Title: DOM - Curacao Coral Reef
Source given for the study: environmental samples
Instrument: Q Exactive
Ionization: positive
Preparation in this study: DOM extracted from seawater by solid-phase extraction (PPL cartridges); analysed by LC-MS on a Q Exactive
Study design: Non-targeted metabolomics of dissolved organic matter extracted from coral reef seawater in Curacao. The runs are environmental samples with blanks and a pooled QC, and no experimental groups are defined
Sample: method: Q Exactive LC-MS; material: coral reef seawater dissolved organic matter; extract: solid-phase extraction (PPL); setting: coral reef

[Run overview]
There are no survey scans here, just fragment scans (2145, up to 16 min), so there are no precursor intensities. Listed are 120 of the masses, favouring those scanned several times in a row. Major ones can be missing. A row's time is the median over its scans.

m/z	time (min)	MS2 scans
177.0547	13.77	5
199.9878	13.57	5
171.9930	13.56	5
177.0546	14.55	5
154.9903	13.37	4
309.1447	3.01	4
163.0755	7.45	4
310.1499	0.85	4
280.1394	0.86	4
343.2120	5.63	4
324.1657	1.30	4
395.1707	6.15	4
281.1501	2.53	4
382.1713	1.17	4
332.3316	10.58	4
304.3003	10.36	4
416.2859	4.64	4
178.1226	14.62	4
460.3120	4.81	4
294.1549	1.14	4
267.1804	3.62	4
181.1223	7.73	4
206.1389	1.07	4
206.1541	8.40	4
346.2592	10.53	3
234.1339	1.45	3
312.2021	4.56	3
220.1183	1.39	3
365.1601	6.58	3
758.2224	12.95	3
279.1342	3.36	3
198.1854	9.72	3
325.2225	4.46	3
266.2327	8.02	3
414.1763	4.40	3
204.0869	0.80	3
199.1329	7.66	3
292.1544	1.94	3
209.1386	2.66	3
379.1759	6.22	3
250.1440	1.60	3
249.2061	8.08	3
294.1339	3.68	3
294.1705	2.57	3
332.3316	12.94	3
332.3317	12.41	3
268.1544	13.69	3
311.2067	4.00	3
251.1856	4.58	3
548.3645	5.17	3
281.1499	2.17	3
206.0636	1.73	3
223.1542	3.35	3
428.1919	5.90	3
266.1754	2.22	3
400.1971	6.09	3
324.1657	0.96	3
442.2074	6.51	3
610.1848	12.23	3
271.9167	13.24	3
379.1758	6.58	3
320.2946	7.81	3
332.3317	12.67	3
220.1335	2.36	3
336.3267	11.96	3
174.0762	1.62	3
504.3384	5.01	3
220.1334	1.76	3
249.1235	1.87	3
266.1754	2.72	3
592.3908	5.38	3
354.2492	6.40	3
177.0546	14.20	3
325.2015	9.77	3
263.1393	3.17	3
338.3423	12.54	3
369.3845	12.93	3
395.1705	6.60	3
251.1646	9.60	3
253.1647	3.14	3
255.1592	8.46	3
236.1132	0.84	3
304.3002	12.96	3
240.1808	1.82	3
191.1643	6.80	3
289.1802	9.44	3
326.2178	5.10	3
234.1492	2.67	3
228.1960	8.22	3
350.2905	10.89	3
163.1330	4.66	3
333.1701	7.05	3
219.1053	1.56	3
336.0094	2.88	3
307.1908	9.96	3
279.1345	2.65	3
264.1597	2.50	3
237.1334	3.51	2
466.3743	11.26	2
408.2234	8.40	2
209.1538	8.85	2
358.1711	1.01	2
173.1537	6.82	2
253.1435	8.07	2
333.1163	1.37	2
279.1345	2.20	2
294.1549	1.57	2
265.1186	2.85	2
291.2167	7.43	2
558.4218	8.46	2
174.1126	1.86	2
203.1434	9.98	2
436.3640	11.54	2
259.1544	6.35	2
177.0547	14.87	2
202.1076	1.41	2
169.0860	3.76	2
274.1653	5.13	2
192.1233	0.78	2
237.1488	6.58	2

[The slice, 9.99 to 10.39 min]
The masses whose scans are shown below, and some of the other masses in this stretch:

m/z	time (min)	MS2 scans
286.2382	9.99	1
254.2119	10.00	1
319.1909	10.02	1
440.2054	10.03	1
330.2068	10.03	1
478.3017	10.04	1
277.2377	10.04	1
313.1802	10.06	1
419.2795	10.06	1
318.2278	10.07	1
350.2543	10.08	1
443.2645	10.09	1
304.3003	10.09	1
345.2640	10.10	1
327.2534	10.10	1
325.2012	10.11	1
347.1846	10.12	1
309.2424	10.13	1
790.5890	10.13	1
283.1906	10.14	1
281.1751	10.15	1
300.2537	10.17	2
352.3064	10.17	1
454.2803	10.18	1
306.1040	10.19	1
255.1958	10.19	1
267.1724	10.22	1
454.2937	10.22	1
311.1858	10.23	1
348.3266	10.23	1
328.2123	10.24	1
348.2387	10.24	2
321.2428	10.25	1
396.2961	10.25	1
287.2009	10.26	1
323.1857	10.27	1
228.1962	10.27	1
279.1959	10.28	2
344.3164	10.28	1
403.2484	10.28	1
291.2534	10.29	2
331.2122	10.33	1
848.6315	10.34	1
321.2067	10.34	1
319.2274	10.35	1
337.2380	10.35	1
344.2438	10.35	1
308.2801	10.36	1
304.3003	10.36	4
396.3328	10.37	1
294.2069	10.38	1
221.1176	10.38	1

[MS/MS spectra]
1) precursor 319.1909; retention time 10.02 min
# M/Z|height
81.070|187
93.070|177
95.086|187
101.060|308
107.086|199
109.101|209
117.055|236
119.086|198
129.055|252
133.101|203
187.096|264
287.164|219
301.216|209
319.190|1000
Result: Assigned product ions: 187.096 C9H15O4+, 129.055 C6H9O3+, 117.055 C5H9O3+, 101.060 C5H9O2+. The ion is C19H27O4+.

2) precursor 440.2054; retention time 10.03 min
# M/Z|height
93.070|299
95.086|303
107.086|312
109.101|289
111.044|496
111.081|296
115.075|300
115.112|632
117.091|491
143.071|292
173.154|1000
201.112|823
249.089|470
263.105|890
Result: Formula candidates: C18H35NO9P+, score 0.08. Fragments with one fitting formula: 173.154 C10H21O2+, 117.091 C6H13O2+, 115.112 C7H15O+, 111.044 C6H7O2+, 107.086 C8H11+.

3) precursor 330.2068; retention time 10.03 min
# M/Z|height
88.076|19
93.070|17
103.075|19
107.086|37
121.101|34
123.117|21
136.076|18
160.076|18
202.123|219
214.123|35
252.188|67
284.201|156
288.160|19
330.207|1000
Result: Fragments: 284.201 C19H26NO+, 214.123 C14H16NO+, 202.123 C13H16NO+, 107.086 C8H11+. Tentatively CC(C)c1ccc2c(c1)C(=NO)CC1C(C)(C(=O)O)CCCC21C or a related isomer (C20H27NO3, [M+H]+). Class: Prenol lipids.
Possible structures for C20H27NO3 [M+H]+ (probability): CC(C)c1ccc2c(c1)C(=NO)CC1C(C)(C(=O)O)CCCC21C (23%) | CC(C)c1ccc2c(c1)NC(=O)CC1C(C)(C(=O)O)CCCC21C (10%) | other (67%)

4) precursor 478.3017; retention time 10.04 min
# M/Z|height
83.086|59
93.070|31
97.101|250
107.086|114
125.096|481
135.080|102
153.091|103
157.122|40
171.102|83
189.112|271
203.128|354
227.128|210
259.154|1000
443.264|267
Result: Assigned product ions: 443.264 C23H39O8+, 259.154 C13H23O5+, 203.128 C10H19O4+, 189.112 C9H17O4+, 125.096 C8H13O+, 97.101 C7H13+. Best ion formula, uncertain: C23H44NO9+.

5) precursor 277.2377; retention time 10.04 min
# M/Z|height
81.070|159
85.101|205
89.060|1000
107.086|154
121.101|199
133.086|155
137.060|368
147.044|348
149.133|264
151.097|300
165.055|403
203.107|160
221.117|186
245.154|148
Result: Tentatively 2-[2-(2-nonoxyethoxy)ethoxy]ethanol, CCCCCCCCCOCCOCCOCCO or a related isomer (C15H32O4, [M+H]+).
Possible structures for C15H32O4 [M+H]+ (probability): 2-[2-(2-nonoxyethoxy)ethoxy]ethanol, CCCCCCCCCOCCOCCOCCO (33%) | other (67%)

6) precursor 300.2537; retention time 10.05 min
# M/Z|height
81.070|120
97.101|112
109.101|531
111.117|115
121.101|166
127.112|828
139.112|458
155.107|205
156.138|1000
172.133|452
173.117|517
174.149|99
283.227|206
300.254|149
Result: The ion is C17H34NO3+.

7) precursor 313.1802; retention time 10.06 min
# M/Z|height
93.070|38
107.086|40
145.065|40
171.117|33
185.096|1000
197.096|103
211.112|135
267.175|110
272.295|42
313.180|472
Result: Peaks explained: 267.175 C19H23O+, 211.112 C15H15O+, 197.096 C14H13O+, 185.096 C13H13O+. The ion is C20H25O3+.

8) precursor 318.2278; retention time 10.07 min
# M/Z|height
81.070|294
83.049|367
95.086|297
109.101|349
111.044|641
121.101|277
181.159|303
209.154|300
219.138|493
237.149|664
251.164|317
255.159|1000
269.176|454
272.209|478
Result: Assigned product ions: 255.159 C14H23O4+, 237.149 C14H21O3+, 111.044 C6H7O2+. C16H32NO5+; most likely C16H28O5 as [M+NH4]+. No structure assigned.

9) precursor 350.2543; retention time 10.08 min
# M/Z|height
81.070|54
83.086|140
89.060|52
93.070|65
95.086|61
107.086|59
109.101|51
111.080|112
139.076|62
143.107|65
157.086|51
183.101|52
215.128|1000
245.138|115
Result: Assigned ions: 111.080 C7H11O+, 93.070 C7H9+, 83.086 C6H11+. Best ion formula, uncertain: C17H36NO6+. Much of the strong signal is not assigned to this ion.

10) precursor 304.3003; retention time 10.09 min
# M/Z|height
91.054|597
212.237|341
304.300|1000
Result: [M]+ of C21H38N: Benzododecinium, CCCCCCCCCCCC[N+](C)(C)Cc1ccccc1, or an isomer much like it. Class: Benzene and substituted derivatives.

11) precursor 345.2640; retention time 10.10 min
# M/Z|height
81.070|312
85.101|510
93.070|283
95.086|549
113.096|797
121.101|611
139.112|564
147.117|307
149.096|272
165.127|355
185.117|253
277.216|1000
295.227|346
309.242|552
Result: Peaks explained: 309.242 C19H33O3+, 277.216 C18H29O2+, 139.112 C9H15O+, 121.101 C9H13+, 113.096 C7H13O+, 95.086 C7H11+. Tentatively the lipid FA 18:1;O3 methyl ester (C19H36O5, [M+H]+).

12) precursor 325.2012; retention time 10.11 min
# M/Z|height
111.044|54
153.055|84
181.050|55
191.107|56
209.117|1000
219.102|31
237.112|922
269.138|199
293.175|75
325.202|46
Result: Fragments: 293.175 C17H25O4+, 269.138 C14H21O5+, 237.112 C13H17O4+, 209.117 C12H17O3+, 191.107 C12H15O2+, 153.055 C8H9O3+. Best ion formula, uncertain: C18H29O5+.

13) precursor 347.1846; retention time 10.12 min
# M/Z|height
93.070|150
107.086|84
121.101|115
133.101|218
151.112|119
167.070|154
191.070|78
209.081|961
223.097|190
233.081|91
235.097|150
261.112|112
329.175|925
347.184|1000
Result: Fragments: 329.175 C20H25O4+, 235.097 C13H15O4+, 223.097 C12H15O4+, 209.081 C11H13O4+, 167.070 C9H11O3+, 133.101 C10H13+. Best ion formula, uncertain: C20H27O5+.

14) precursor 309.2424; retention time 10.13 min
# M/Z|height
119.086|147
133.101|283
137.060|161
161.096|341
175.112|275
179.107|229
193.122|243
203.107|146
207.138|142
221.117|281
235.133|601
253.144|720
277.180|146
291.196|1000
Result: Peaks explained: 193.122 C12H17O2+, 179.107 C11H15O2+, 161.096 C11H13O+, 137.060 C8H9O2+, 133.101 C10H13+, 119.086 C9H11+. Best ion formula, uncertain: C19H33O3+. Much of the strong signal is not assigned to this ion.

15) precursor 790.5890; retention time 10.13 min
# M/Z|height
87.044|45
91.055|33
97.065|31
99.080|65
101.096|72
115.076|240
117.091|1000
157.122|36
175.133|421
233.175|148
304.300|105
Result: Peaks explained: 175.133 C9H19O3+, 117.091 C6H13O2+, 115.076 C6H11O2+. [M+NH4]+ of C39H80O14, probably CC(O)COC(C)COC(C)COC(C)COC(C)COC(C)COC(C)COC(C)COC(C)COC(C)COC(C)COC(C)COC(C)CO. Class: Organooxygen compounds.
Possible structures for C39H80O14 [M+NH4]+ (probability): CC(O)COC(C)COC(C)COC(C)COC(C)COC(C)COC(C)COC(C)COC(C)COC(C)COC(C)COC(C)COC(C)CO (75%) | other (25%)

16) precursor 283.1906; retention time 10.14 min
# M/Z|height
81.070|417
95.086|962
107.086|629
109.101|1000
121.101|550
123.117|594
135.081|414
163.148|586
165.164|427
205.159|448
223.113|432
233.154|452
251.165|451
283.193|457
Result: Peaks explained: 163.148 C12H19+, 123.117 C9H15+, 121.101 C9H13+, 109.101 C8H13+, 107.086 C8H11+, 95.086 C7H11+. C16H27O4+; most likely C16H26O4 as [M+H]+. No structure assigned.

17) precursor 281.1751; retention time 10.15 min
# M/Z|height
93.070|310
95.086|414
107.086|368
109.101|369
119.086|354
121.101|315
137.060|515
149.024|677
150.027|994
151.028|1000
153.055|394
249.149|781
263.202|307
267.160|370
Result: C16H25O4+; most likely C16H24O4 as [M+H]+. No structure assigned.

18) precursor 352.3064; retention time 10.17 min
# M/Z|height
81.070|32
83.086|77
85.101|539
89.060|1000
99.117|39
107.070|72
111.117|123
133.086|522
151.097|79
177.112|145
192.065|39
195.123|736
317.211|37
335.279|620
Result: Peaks explained: 335.279 C18H39O5+, 195.123 C8H19O5+, 85.101 C6H13+. C18H42NO5+; most likely C18H38O5 as [M+NH4]+. No structure assigned. Class: Organooxygen compounds.
Possible structures for C18H38O5 [M+NH4]+ (probability): 2-[2-[2-(2-decoxyethoxy)ethoxy]ethoxy]ethanol, CCCCCCCCCCOCCOCCOCCOCCO (37%) | 2-[2-[2-[2-(8-methylnonoxy)ethoxy]ethoxy]ethoxy]ethanol, CC(C)CCCCCCCOCCOCCOCCOCCO (5%) | other (58%)

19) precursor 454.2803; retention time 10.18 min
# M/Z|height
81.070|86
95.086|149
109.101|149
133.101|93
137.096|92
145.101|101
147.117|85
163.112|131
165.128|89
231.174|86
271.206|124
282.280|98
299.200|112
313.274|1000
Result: Peaks explained: 313.274 C19H37O3+, 271.206 C19H27O+, 163.112 C11H15O+, 145.101 C11H13+, 109.101 C8H13+, 95.086 C7H11+. C24H40NO7+; most likely C24H36O7 as [M+NH4]+. No structure assigned.

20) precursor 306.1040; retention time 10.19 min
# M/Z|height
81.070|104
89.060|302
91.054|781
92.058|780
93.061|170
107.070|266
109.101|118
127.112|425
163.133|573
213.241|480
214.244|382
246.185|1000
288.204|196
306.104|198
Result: The ion is C11H21N3O3PS+. A better scan would help confirm this.

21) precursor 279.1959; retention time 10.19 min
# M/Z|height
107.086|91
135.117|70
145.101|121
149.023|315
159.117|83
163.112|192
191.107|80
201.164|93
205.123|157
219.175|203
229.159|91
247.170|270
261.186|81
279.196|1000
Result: Fragments: 247.170 C16H23O2+, 219.175 C15H23O+, 205.123 C13H17O2+, 163.112 C11H15O+. The ion is C17H27O3+.

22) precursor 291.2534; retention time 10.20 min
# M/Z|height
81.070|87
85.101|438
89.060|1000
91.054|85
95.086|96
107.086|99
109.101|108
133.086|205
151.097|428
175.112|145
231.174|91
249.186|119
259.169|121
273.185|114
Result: C16H35O4+; most likely C16H34O4 as [M+H]+. No structure assigned. A better scan would help confirm this.

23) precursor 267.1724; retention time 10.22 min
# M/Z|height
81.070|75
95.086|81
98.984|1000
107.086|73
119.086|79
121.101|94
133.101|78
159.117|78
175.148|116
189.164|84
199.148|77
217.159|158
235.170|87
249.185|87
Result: Best ion formula, uncertain: C12H28O4P+. Class: Organic phosphoric acids and derivatives. May be an in-source fragment.

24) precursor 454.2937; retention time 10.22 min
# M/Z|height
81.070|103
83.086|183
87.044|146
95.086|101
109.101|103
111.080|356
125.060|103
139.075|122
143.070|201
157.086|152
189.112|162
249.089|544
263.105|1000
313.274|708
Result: Assigned product ions: 313.274 C19H37O3+, 249.089 C10H18O5P+, 111.080 C7H11O+. Level 3: LPE 16:0 | C21H44NO7P | [M+H]+.

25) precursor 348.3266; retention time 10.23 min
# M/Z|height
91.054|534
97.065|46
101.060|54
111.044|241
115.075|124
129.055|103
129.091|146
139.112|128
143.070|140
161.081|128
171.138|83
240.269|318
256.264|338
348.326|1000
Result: Assigned ions: 256.264 C16H34NO+, 240.269 C16H34N+, 139.112 C9H15O+, 97.065 C6H9O+, 91.054 C7H7+. C23H42NO+; most likely C23H42NO as [M]+. No structure assigned. Class: Benzene and substituted derivatives.

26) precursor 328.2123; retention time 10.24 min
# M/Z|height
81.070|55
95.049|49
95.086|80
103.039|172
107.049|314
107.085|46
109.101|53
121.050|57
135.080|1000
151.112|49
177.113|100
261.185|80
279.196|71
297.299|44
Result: Peaks explained: 135.080 C9H11O+, 107.049 C7H7O+, 103.039 C4H7O3+. The ion is C17H30NO5+.

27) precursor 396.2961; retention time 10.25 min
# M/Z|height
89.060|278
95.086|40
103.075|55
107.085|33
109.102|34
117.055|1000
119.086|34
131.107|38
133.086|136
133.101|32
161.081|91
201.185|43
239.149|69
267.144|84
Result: Peaks explained: 117.055 C5H9O3+, 89.060 C4H9O2+. Tentatively CCCCCCCCOCCOCCOCCOCCOCC(=O)OC or a related isomer (C19H38O7, [M+NH4]+). Class: Carboxylic acids and derivatives.
Possible structures for C19H38O7 [M+NH4]+ (probability): CCCCCCCCOCCOCCOCCOCCOCC(=O)OC (35%) | other (65%)

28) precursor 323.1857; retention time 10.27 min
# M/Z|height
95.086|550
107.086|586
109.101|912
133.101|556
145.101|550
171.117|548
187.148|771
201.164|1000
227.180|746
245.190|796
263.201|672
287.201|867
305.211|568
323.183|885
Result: Fragments with one fitting formula: 145.101 C11H13+, 133.101 C10H13+, 109.101 C8H13+, 107.086 C8H11+, 95.086 C7H11+.

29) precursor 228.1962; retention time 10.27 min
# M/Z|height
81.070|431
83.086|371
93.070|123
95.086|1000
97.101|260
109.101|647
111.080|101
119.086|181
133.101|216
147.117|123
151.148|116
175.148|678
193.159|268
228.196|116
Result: Fragments: 175.148 C13H19+, 95.086 C7H11+. The ion is C13H26NO2+. Class: Fatty Acyls.

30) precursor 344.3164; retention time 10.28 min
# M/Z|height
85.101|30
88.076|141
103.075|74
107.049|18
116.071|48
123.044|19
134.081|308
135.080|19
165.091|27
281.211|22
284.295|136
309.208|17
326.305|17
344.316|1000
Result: Assigned ions: 284.295 C18H38NO+, 134.081 C5H12NO3+, 103.075 C5H11O2+, 88.076 C4H10NO+. C20H42NO3+; most likely C20H41NO3 as [M+H]+. No structure assigned.

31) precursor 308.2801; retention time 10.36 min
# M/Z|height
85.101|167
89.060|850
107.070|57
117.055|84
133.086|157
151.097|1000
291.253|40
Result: Appears at about the same time as scan 22, and the two masses fit one molecule, C16H34O4, as [M+H]+ there and [M+NH4]+ here. Tentatively 2-[2-(2-decoxyethoxy)ethoxy]ethanol, CCCCCCCCCCOCCOCCOCCO or a related isomer (C16H34O4, [M+NH4]+). Class: Organooxygen compounds.

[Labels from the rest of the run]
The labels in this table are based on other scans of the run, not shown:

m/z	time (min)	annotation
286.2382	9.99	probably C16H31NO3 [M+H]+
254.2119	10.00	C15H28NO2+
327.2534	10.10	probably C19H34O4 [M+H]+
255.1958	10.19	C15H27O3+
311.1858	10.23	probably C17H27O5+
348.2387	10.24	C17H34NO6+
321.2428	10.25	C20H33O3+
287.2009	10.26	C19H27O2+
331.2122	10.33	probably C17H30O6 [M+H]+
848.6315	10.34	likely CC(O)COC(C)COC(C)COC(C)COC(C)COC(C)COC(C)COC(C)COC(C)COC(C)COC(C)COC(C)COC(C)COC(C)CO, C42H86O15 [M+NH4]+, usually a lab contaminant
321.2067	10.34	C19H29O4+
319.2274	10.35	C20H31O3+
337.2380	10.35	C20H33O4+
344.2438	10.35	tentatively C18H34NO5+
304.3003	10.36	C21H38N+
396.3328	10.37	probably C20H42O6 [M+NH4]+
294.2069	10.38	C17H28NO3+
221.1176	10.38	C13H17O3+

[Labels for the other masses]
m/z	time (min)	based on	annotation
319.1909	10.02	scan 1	C19H27O4+
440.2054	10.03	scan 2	not assigned
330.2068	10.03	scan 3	tentatively CC(C)c1ccc2c(c1)C(=NO)CC1C(C)(C(=O)O)CCCC21C or an isomer, C20H27NO3 [M+H]+
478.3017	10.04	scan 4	tentatively C23H44NO9+
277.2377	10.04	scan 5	tentatively 2-[2-(2-nonoxyethoxy)ethoxy]ethanol or an isomer, C15H32O4 [M+H]+, usually a lab contaminant
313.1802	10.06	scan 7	C20H25O3+
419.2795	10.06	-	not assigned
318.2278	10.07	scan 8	probably C16H28O5 [M+NH4]+
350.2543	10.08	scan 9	tentatively C17H36NO6+ (the spectrum may be mixed)
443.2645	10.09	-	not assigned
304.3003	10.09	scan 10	Benzododecinium or an isomer, C21H38N [M]+, usually a lab contaminant
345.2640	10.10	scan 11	tentatively FA 18:1;O3 methyl ester, C19H36O5 [M+H]+
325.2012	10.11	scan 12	tentatively C18H29O5+
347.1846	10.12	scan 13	tentatively C20H27O5+
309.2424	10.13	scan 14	tentatively C19H33O3+ (the spectrum may be mixed)
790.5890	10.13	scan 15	likely CC(O)COC(C)COC(C)COC(C)COC(C)COC(C)COC(C)COC(C)COC(C)COC(C)COC(C)COC(C)COC(C)CO, C39H80O14 [M+NH4]+, usually a lab contaminant
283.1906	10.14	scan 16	probably C16H26O4 [M+H]+
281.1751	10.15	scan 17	probably C16H24O4 [M+H]+
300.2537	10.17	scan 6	C17H34NO3+
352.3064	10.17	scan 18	probably C18H38O5 [M+NH4]+
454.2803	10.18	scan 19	probably C24H36O7 [M+NH4]+
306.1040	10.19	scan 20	probably C11H21N3O3PS+
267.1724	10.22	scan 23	tentatively C12H28O4P+
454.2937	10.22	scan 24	LPE 16:0, C21H44NO7P [M+H]+
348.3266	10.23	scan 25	probably C23H42NO [M]+
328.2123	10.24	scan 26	C17H30NO5+
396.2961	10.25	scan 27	tentatively CCCCCCCCOCCOCCOCCOCCOCC(=O)OC or an isomer, C19H38O7 [M+NH4]+, usually a lab contaminant
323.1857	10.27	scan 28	not assigned
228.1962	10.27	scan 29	C13H26NO2+
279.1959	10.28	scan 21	C17H27O3+
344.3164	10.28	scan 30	probably C20H41NO3 [M+H]+
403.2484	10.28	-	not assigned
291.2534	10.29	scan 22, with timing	probably [M+H]+ of the molecule that gives 308.2801 (tentatively 2-[2-(2-decoxyethoxy)ethoxy]ethanol or an isomer), usually a lab contaminant
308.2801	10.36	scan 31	tentatively 2-[2-(2-decoxyethoxy)ethoxy]ethanol or an isomer, C16H34O4 [M+NH4]+, usually a lab contaminant

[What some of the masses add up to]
- At 10.36 min, 2 masses probably come from one molecule, tentatively 2-[2-(2-decoxyethoxy)ethoxy]ethanol or an isomer (C16H34O4), usually a lab contaminant: 308.2801 [M+NH4]+ and 291.2534 [M+H]+.